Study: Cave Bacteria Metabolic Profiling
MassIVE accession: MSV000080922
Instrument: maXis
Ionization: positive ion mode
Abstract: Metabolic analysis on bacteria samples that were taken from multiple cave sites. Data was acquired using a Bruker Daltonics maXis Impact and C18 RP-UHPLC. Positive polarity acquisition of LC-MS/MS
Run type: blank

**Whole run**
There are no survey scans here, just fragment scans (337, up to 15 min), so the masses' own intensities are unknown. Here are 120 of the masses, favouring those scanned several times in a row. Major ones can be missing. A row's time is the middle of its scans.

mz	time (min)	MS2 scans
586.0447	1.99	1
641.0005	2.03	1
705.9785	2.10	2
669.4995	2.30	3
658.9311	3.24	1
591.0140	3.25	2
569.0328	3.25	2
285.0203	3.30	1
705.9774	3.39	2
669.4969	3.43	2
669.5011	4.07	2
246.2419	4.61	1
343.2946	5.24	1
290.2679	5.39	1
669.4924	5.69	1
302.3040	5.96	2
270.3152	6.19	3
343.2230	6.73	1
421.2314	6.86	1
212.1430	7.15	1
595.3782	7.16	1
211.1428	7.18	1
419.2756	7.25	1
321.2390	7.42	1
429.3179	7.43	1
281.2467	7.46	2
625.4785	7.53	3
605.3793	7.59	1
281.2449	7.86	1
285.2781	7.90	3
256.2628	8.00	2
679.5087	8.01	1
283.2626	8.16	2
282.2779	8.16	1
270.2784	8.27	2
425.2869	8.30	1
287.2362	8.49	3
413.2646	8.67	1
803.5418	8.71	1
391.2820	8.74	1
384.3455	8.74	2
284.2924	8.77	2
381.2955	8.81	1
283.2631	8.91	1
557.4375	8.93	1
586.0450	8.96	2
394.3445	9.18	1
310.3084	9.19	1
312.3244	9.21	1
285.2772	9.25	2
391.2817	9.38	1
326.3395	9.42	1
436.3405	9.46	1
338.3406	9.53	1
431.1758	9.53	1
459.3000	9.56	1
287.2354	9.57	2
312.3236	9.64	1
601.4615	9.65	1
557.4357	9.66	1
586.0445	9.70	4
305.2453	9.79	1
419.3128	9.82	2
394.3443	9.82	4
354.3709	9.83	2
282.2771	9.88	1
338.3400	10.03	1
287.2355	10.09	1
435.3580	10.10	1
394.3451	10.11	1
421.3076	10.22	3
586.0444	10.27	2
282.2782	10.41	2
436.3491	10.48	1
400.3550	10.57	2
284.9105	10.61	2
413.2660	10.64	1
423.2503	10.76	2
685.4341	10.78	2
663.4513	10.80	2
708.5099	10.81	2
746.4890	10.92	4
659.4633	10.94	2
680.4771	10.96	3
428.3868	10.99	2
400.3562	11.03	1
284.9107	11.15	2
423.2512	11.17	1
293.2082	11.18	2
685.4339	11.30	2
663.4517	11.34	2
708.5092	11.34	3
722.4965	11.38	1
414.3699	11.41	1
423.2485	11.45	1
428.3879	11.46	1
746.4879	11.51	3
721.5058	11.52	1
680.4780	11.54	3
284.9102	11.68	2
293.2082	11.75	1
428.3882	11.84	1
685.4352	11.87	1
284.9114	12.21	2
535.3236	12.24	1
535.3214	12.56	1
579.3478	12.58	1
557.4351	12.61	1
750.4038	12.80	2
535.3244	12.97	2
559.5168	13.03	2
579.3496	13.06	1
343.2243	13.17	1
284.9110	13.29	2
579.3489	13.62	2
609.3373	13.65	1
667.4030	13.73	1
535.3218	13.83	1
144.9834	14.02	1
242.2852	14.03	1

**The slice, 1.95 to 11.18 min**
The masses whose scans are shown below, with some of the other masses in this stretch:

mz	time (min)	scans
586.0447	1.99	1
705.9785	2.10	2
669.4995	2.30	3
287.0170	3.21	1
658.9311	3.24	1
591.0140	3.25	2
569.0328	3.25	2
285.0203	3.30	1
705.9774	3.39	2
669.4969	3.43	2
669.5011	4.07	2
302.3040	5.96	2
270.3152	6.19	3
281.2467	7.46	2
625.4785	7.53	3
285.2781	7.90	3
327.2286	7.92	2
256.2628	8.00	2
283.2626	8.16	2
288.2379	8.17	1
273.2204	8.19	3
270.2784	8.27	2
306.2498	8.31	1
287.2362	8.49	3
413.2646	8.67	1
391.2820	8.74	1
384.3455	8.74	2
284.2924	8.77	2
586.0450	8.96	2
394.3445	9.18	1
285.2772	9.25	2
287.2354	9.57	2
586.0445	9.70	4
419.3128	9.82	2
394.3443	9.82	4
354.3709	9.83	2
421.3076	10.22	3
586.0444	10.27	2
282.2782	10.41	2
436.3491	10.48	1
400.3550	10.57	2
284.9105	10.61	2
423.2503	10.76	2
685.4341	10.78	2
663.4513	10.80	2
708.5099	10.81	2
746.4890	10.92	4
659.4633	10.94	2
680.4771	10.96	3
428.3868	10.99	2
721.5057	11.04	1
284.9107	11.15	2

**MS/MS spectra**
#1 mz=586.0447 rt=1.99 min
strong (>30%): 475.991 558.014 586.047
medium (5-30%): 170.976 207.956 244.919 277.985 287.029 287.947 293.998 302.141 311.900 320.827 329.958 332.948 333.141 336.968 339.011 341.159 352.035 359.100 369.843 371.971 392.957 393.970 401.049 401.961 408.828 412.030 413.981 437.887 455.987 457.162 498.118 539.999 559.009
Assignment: Mass differences fit C2H4 to 558.014, C2H6O to 539.999.

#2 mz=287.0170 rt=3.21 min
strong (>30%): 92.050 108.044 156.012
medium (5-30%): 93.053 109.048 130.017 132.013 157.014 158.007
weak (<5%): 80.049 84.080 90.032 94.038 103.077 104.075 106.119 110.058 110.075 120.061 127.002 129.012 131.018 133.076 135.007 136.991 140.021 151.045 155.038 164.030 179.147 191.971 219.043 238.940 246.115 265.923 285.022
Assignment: Tentative formulas, best first: C10H11N2O4S2+, score 0.10.

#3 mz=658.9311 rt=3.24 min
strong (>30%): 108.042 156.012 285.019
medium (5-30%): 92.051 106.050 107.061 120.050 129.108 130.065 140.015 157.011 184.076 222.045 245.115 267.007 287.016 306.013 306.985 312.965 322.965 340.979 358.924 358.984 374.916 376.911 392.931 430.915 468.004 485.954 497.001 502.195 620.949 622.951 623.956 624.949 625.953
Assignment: Mass differences fit H2S to 624.949, HCl to 622.951.

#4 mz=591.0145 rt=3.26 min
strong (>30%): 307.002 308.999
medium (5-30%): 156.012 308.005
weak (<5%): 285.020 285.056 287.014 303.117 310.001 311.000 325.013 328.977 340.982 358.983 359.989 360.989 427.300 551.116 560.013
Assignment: The ion is C20H18Cl2N8NaO4S2+. Confidence 0.97. Class: Benzene and substituted derivatives.

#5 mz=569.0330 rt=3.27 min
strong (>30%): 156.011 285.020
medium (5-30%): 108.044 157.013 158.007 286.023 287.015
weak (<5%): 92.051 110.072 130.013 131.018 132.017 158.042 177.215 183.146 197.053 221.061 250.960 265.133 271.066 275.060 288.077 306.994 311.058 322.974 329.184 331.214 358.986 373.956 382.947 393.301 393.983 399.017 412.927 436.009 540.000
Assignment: The ion is C20H19Cl2N8O4S2+. Confidence 1.00. Class: Benzene and substituted derivatives.
Fragment ions: 108.044: C6H6NO+

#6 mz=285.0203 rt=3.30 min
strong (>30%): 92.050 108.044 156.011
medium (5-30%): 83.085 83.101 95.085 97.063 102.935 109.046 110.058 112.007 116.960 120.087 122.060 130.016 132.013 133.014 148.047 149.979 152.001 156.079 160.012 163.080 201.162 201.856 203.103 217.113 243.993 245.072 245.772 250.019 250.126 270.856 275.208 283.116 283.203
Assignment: [M+H]+ of C10H9ClN4O2S; a weak lead is Sulfachloropyridazine, Nc1ccc(S(=O)(=O)Nc2ccc(Cl)nn2)cc1 or something close to it. Confidence 0.66. Class: Benzene and substituted derivatives.
Structure candidates for C10H9ClN4O2S [M+H]+, most likely first: Sulfachloropyridazine, Nc1ccc(S(=O)(=O)Nc2ccc(Cl)nn2)cc1: 0.35 | Sulfaclozine, Nc1ccc(S(=O)(=O)Nc2cncc(Cl)n2)cc1: 0.10 | other: 0.55
Fragment ions: 243.993: C8H7ClN3O2S+ (C2H3N lost) | 156.011: C6H6NO2S+ (C4H4ClN3 lost) | 152.001: C6H3ClN3+ (C4H7NO2S lost) | 149.979: C4H5ClNOS+ (C6H5N3O lost) | 132.013: C4H6NO2S+ (C6H4ClN3 lost) | 130.016: C4H5ClN3+ (C6H5NO2S lost) | 122.060: C7H8NO+ (C3H2ClN3OS lost) | 108.044: C6H6NO+ (C4H4ClN3OS lost) | 92.050: C6H6N+ (C4H4ClN3O2S lost)

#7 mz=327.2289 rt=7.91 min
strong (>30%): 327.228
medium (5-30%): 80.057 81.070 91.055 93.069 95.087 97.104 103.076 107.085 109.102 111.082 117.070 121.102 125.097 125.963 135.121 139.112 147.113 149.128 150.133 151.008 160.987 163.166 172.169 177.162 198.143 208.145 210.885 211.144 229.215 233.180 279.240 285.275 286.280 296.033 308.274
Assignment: The ion is C20H32NaO2+. This ion alone may not settle the call. Confidence 0.93.
Fragment ions: 327.228: C20H32NaO2+ (precursor) | 229.215: C14H29O2+ (C6H3Na lost) | 139.112: C9H15O+ (C11H17NaO lost) | 125.097: C8H13O+ | 121.102: C9H13+ | 117.070: C9H9+ | 111.082: C7H11O+ | 109.102: C8H13+ | 107.085: C8H11+ | 103.076: C5H11O2+ | 95.087: C7H11+ | 91.055: C7H7+ | 81.070: C6H9+

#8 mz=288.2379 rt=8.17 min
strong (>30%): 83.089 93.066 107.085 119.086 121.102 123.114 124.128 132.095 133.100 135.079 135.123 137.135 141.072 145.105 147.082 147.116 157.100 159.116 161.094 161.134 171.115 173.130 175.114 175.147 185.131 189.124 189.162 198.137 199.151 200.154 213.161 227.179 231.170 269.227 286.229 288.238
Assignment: Ion formula probably C20H31O+. The selected precursor is its M+1 isotope peak. Confidence 0.74.

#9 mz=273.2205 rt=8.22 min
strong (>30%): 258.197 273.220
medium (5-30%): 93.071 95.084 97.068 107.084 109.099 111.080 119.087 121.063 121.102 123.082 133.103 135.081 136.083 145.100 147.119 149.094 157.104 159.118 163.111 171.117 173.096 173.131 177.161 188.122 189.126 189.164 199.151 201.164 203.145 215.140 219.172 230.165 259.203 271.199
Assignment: The ion is C19H29O+. Confidence 0.99.
Fragment ions: 273.220: C19H29O+ (precursor) | 203.145: C14H19O+ (C5H10 lost) | 201.164: C15H21+ (C4H8O lost) | 189.164: C14H21+ (C5H8O lost) | 173.131: C13H17+ (C6H12O lost) | 173.096: C12H13O+ (C7H16 lost) | 171.117: C13H15+ (C6H14O lost) | 163.111: C11H15O+ (C8H14 lost) | 159.118: C12H15+ (C7H14O lost) | 145.100: C11H13+ (C8H16O lost) | 135.081: C9H11O+ (C10H18 lost) | 123.082: C8H11O+ (C11H18 lost) | 121.102: C9H13+ (C10H16O lost) | 121.063: C8H9O+ (C11H20 lost) | 119.087: C9H11+ (C10H18O lost) | 111.080: C7H11O+ (C12H18 lost) | 107.084: C8H11+ (C11H18O lost) | 93.071: C7H9+ (C12H20O lost)

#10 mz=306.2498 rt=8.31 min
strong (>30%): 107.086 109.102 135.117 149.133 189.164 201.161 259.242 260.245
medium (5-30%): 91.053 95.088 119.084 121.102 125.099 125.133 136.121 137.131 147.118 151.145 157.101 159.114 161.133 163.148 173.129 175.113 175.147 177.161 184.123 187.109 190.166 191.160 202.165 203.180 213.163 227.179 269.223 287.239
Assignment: By mass alone: 125.133 C9H17+, 109.102 C8H13+.

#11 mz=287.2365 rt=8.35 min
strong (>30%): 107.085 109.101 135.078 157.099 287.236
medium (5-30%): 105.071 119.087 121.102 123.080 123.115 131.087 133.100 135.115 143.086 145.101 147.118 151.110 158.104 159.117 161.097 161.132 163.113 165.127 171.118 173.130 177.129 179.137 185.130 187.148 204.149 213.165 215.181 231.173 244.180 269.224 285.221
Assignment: The ion is C20H31O+. Confidence 0.99.
Fragment ions: 287.236: C20H31O+ (precursor) | 269.224: C20H29+ (H2O lost) | 231.173: C16H23O+ (C4H8 lost) | 215.181: C16H23+ (C4H8O lost) | 213.165: C16H21+ (C4H10O lost) | 187.148: C14H19+ (C6H12O lost) | 177.129: C12H17O+ (C8H14 lost) | 171.118: C13H15+ (C7H16O lost) | 165.127: C11H17O+ (C9H14 lost) | 163.113: C11H15O+ (C9H16 lost) | 161.132: C12H17+ (C8H14O lost) | 161.097: C11H13O+ (C9H18 lost) | 159.117: C12H15+ (C8H16O lost) | 147.118: C11H15+ (C9H16O lost) | 145.101: C11H13+ (C9H18O lost) | 143.086: C11H11+ (C9H20O lost) | 135.115: C10H15+ (C10H16O lost) | 133.100: C10H13+ (C10H18O lost) | 131.087: C10H11+ (C10H20O lost) | 123.080: C8H11O+ (C12H20 lost) | 121.102: C9H13+ (C11H18O lost) | 119.087: C9H11+ (C11H20O lost) | 109.101: C8H13+ (C12H18O lost) | 107.085: C8H11+ (C12H20O lost) | 105.071: C8H9+ (C12H22O lost)

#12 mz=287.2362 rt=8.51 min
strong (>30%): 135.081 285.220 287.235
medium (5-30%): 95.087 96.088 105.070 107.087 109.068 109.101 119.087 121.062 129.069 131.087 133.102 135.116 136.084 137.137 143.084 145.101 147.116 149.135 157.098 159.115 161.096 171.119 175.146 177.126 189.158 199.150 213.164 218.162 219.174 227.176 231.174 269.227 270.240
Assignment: The ion is C20H31O+. Confidence 0.99.
Fragment ions: 287.235: C20H31O+ (precursor) | 269.227: C20H29+ (H2O lost) | 231.174: C16H23O+ (C4H8 lost) | 219.174: C15H23O+ (C5H8 lost) | 213.164: C16H21+ (C4H10O lost) | 199.150: C15H19+ (C5H12O lost) | 177.126: C12H17O+ (C8H14 lost) | 175.146: C13H19+ (C7H12O lost) | 171.119: C13H15+ (C7H16O lost) | 161.096: C11H13O+ (C9H18 lost) | 147.116: C11H15+ (C9H16O lost) | 145.101: C11H13+ (C9H18O lost) | 135.116: C10H15+ (C10H16O lost) | 135.081: C9H11O+ (C11H20 lost) | 133.102: C10H13+ (C10H18O lost) | 131.087: C10H11+ (C10H20O lost) | 129.069: C10H9+ (C10H22O lost) | 119.087: C9H11+ (C11H20O lost) | 109.101: C8H13+ (C12H18O lost) | 107.087: C8H11+ (C12H20O lost) | 105.070: C8H9+ (C12H22O lost) | 95.087: C7H11+ (C13H20O lost)

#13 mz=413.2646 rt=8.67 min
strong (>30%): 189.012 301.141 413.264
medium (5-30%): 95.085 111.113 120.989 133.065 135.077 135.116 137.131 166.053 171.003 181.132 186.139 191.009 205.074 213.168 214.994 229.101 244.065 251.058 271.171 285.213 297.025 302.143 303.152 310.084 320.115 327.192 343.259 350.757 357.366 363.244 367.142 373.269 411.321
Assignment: Ion formula probably C24H38NaO4+. A better scan would help confirm this.

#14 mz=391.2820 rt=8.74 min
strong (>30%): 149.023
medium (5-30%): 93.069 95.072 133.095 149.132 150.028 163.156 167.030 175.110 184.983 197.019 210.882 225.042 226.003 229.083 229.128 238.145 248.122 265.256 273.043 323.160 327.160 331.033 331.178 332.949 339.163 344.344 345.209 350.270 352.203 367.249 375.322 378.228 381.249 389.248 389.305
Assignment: C24H39O4+; most likely C24H38O4 as [M+H]+. No structure assigned. Confidence 0.81. Class: Benzene and substituted derivatives. A better scan would help confirm this.
Fragment ions: 265.256: C18H33O+ (C6H6O3 lost) | 175.110: C12H15O+ | 149.132: C11H17+ | 149.023: C8H5O3+ | 93.069: C7H9+

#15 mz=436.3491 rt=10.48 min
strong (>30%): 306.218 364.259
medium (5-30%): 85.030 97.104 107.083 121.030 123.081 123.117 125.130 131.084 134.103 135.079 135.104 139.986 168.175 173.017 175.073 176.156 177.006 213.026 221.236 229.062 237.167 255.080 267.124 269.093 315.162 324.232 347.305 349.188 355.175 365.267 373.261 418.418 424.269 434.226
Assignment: By mass alone: 168.175 C11H22N+, 85.030 C4H5O2+.

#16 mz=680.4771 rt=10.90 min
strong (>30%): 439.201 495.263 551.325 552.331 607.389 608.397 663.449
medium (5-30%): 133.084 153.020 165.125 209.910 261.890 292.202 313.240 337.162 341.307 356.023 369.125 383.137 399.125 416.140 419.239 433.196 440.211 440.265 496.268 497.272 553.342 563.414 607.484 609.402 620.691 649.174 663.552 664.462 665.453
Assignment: Ion formula probably C42H67NO4P+. Confidence 0.86. Class: Organic phosphoric acids and derivatives.
Fragment ions: 663.449: C42H64O4P+ (NH3 lost) | 607.389: C38H56O4P+ (C4H11N lost) | 553.342: C34H50O4P+ (C8H17N lost) | 551.325: C34H48O4P+ (C8H19N lost) | 495.263: C30H40O4P+ (C12H27N lost) | 439.201: C26H32O4P+ | 383.137: C22H24O4P+ | 337.162: C25H21O+ | 292.202: C14H31NO3P+

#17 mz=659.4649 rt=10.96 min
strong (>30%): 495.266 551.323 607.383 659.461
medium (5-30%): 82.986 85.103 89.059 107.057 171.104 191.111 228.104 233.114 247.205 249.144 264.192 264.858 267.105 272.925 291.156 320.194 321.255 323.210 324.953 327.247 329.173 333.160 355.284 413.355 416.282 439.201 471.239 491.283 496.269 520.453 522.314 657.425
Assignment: By mass alone: 89.059 C4H9O2+, 85.103 C6H13+. Commonly read as 89.059 (polyethylene glycol unit), though other structures fit.

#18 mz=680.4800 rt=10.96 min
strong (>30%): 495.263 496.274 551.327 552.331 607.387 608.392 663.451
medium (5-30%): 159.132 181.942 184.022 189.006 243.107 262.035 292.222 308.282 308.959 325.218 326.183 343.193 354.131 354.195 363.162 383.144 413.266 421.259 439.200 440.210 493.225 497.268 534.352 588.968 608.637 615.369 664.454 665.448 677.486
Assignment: Ion formula probably C42H67NO4P+. Confidence 0.58. Class: Organic phosphoric acids and derivatives.
Fragment ions: 663.451: C42H64O4P+ (NH3 lost) | 607.387: C38H56O4P+ (C4H11N lost) | 551.327: C34H48O4P+ (C8H19N lost) | 495.263: C30H40O4P+ (C12H27N lost) | 439.200: C26H32O4P+ | 383.144: C22H24O4P+

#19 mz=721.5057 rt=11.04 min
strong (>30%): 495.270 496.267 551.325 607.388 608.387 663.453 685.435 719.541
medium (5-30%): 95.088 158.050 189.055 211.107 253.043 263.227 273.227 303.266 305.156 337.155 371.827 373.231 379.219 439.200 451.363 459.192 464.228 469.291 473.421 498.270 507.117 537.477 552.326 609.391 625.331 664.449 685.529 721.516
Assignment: Ion formula probably C44H70N2O4P+. This ion alone may not settle the call. Confidence 0.74.
Fragment ions: 721.516: C44H70N2O4P+ (precursor) | 664.449: C41H63NO4P+ (C3H7N lost) | 663.453: C42H64O4P+ (C2H6N2 lost) | 608.387: C37H55NO4P+ (C7H15N lost) | 607.388: C38H56O4P+ (C6H14N2 lost) | 552.326: C33H47NO4P+ (C11H23N lost) | 551.325: C34H48O4P+ (C10H22N2 lost) | 496.267: C29H39NO4P+ | 495.270: C30H40O4P+ | 469.291: C29H42O3P+ | 451.363: C23H52N2O4P+ | 439.200: C26H32O4P+

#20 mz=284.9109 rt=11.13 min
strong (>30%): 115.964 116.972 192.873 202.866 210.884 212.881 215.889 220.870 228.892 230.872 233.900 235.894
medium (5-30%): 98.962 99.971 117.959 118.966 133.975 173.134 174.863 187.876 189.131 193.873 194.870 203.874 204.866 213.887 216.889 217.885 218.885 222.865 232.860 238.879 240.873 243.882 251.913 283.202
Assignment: Reads as inorganic or metal-containing ion. A better scan would help confirm this. Confidence 0.73.

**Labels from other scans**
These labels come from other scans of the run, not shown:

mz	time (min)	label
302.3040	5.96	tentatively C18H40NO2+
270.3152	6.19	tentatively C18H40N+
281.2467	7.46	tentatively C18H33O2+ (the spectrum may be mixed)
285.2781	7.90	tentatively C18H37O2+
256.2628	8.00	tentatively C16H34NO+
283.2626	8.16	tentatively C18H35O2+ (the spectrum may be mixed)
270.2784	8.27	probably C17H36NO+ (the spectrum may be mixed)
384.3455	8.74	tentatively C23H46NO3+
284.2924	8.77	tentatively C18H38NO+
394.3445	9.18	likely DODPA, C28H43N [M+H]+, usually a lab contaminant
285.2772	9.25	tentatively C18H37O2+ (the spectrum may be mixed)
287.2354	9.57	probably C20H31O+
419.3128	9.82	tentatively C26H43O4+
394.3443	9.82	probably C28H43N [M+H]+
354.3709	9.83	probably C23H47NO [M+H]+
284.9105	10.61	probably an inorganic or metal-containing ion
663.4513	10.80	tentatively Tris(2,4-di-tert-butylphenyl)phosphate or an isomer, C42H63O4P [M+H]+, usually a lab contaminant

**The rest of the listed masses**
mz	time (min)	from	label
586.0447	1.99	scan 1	unlabelled
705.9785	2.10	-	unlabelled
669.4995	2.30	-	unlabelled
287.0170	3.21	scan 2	unlabelled
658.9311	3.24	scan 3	unlabelled
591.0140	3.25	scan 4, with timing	probably [2M+Na]+ of the molecule that gives 285.0203 (tentatively Sulfachloropyridazine or an isomer), often an added standard
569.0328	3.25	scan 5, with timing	probably [2M+H]+ of the molecule that gives 285.0203 (tentatively Sulfachloropyridazine or an isomer), often an added standard
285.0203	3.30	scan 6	tentatively Sulfachloropyridazine or an isomer, C10H9ClN4O2S [M+H]+, often an added standard
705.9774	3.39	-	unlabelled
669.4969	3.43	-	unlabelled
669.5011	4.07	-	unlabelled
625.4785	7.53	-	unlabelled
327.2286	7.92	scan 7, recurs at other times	probably C20H32NaO2+ (perhaps background, or a peak's tail)
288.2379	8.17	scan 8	perhaps an isotope peak of C20H31O+
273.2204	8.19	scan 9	C19H29O+
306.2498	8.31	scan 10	unlabelled
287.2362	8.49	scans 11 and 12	C20H31O+
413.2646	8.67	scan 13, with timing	probably [M+Na]+ of the molecule that gives 391.2820 (C24H38O4)
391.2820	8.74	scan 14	probably C24H38O4 [M+H]+
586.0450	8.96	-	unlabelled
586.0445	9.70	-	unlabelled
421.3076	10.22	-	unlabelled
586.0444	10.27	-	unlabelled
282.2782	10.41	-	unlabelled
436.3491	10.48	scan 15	unlabelled
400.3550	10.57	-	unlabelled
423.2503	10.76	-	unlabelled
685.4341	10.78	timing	probably [M+Na]+ of the molecule that gives 663.4513 (tentatively Tris(2,4-di-tert-butylphenyl)phosphate or an isomer), usually a lab contaminant
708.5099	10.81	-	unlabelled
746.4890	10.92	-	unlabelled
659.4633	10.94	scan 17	unlabelled
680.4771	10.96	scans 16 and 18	tentatively C42H67NO4P+
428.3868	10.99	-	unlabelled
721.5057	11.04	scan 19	tentatively C44H70N2O4P+
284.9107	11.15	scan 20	probably an inorganic or metal-containing ion

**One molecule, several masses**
- At 3.30 min, 3 masses probably come from one molecule, tentatively Sulfachloropyridazine or an isomer (C10H9ClN4O2S), often an added standard: 285.0203 [M+H]+, 569.0328 [2M+H]+ and 591.0140 [2M+Na]+.
- At 8.74 min, 2 masses probably come from one molecule, C24H38O4: 391.2820 [M+H]+ and 413.2646 [M+Na]+.
- At 10.80 min, 2 masses probably come from one molecule, tentatively Tris(2,4-di-tert-butylphenyl)phosphate or an isomer (C42H63O4P), usually a lab contaminant: 663.4513 [M+H]+ and 685.4341 [M+Na]+.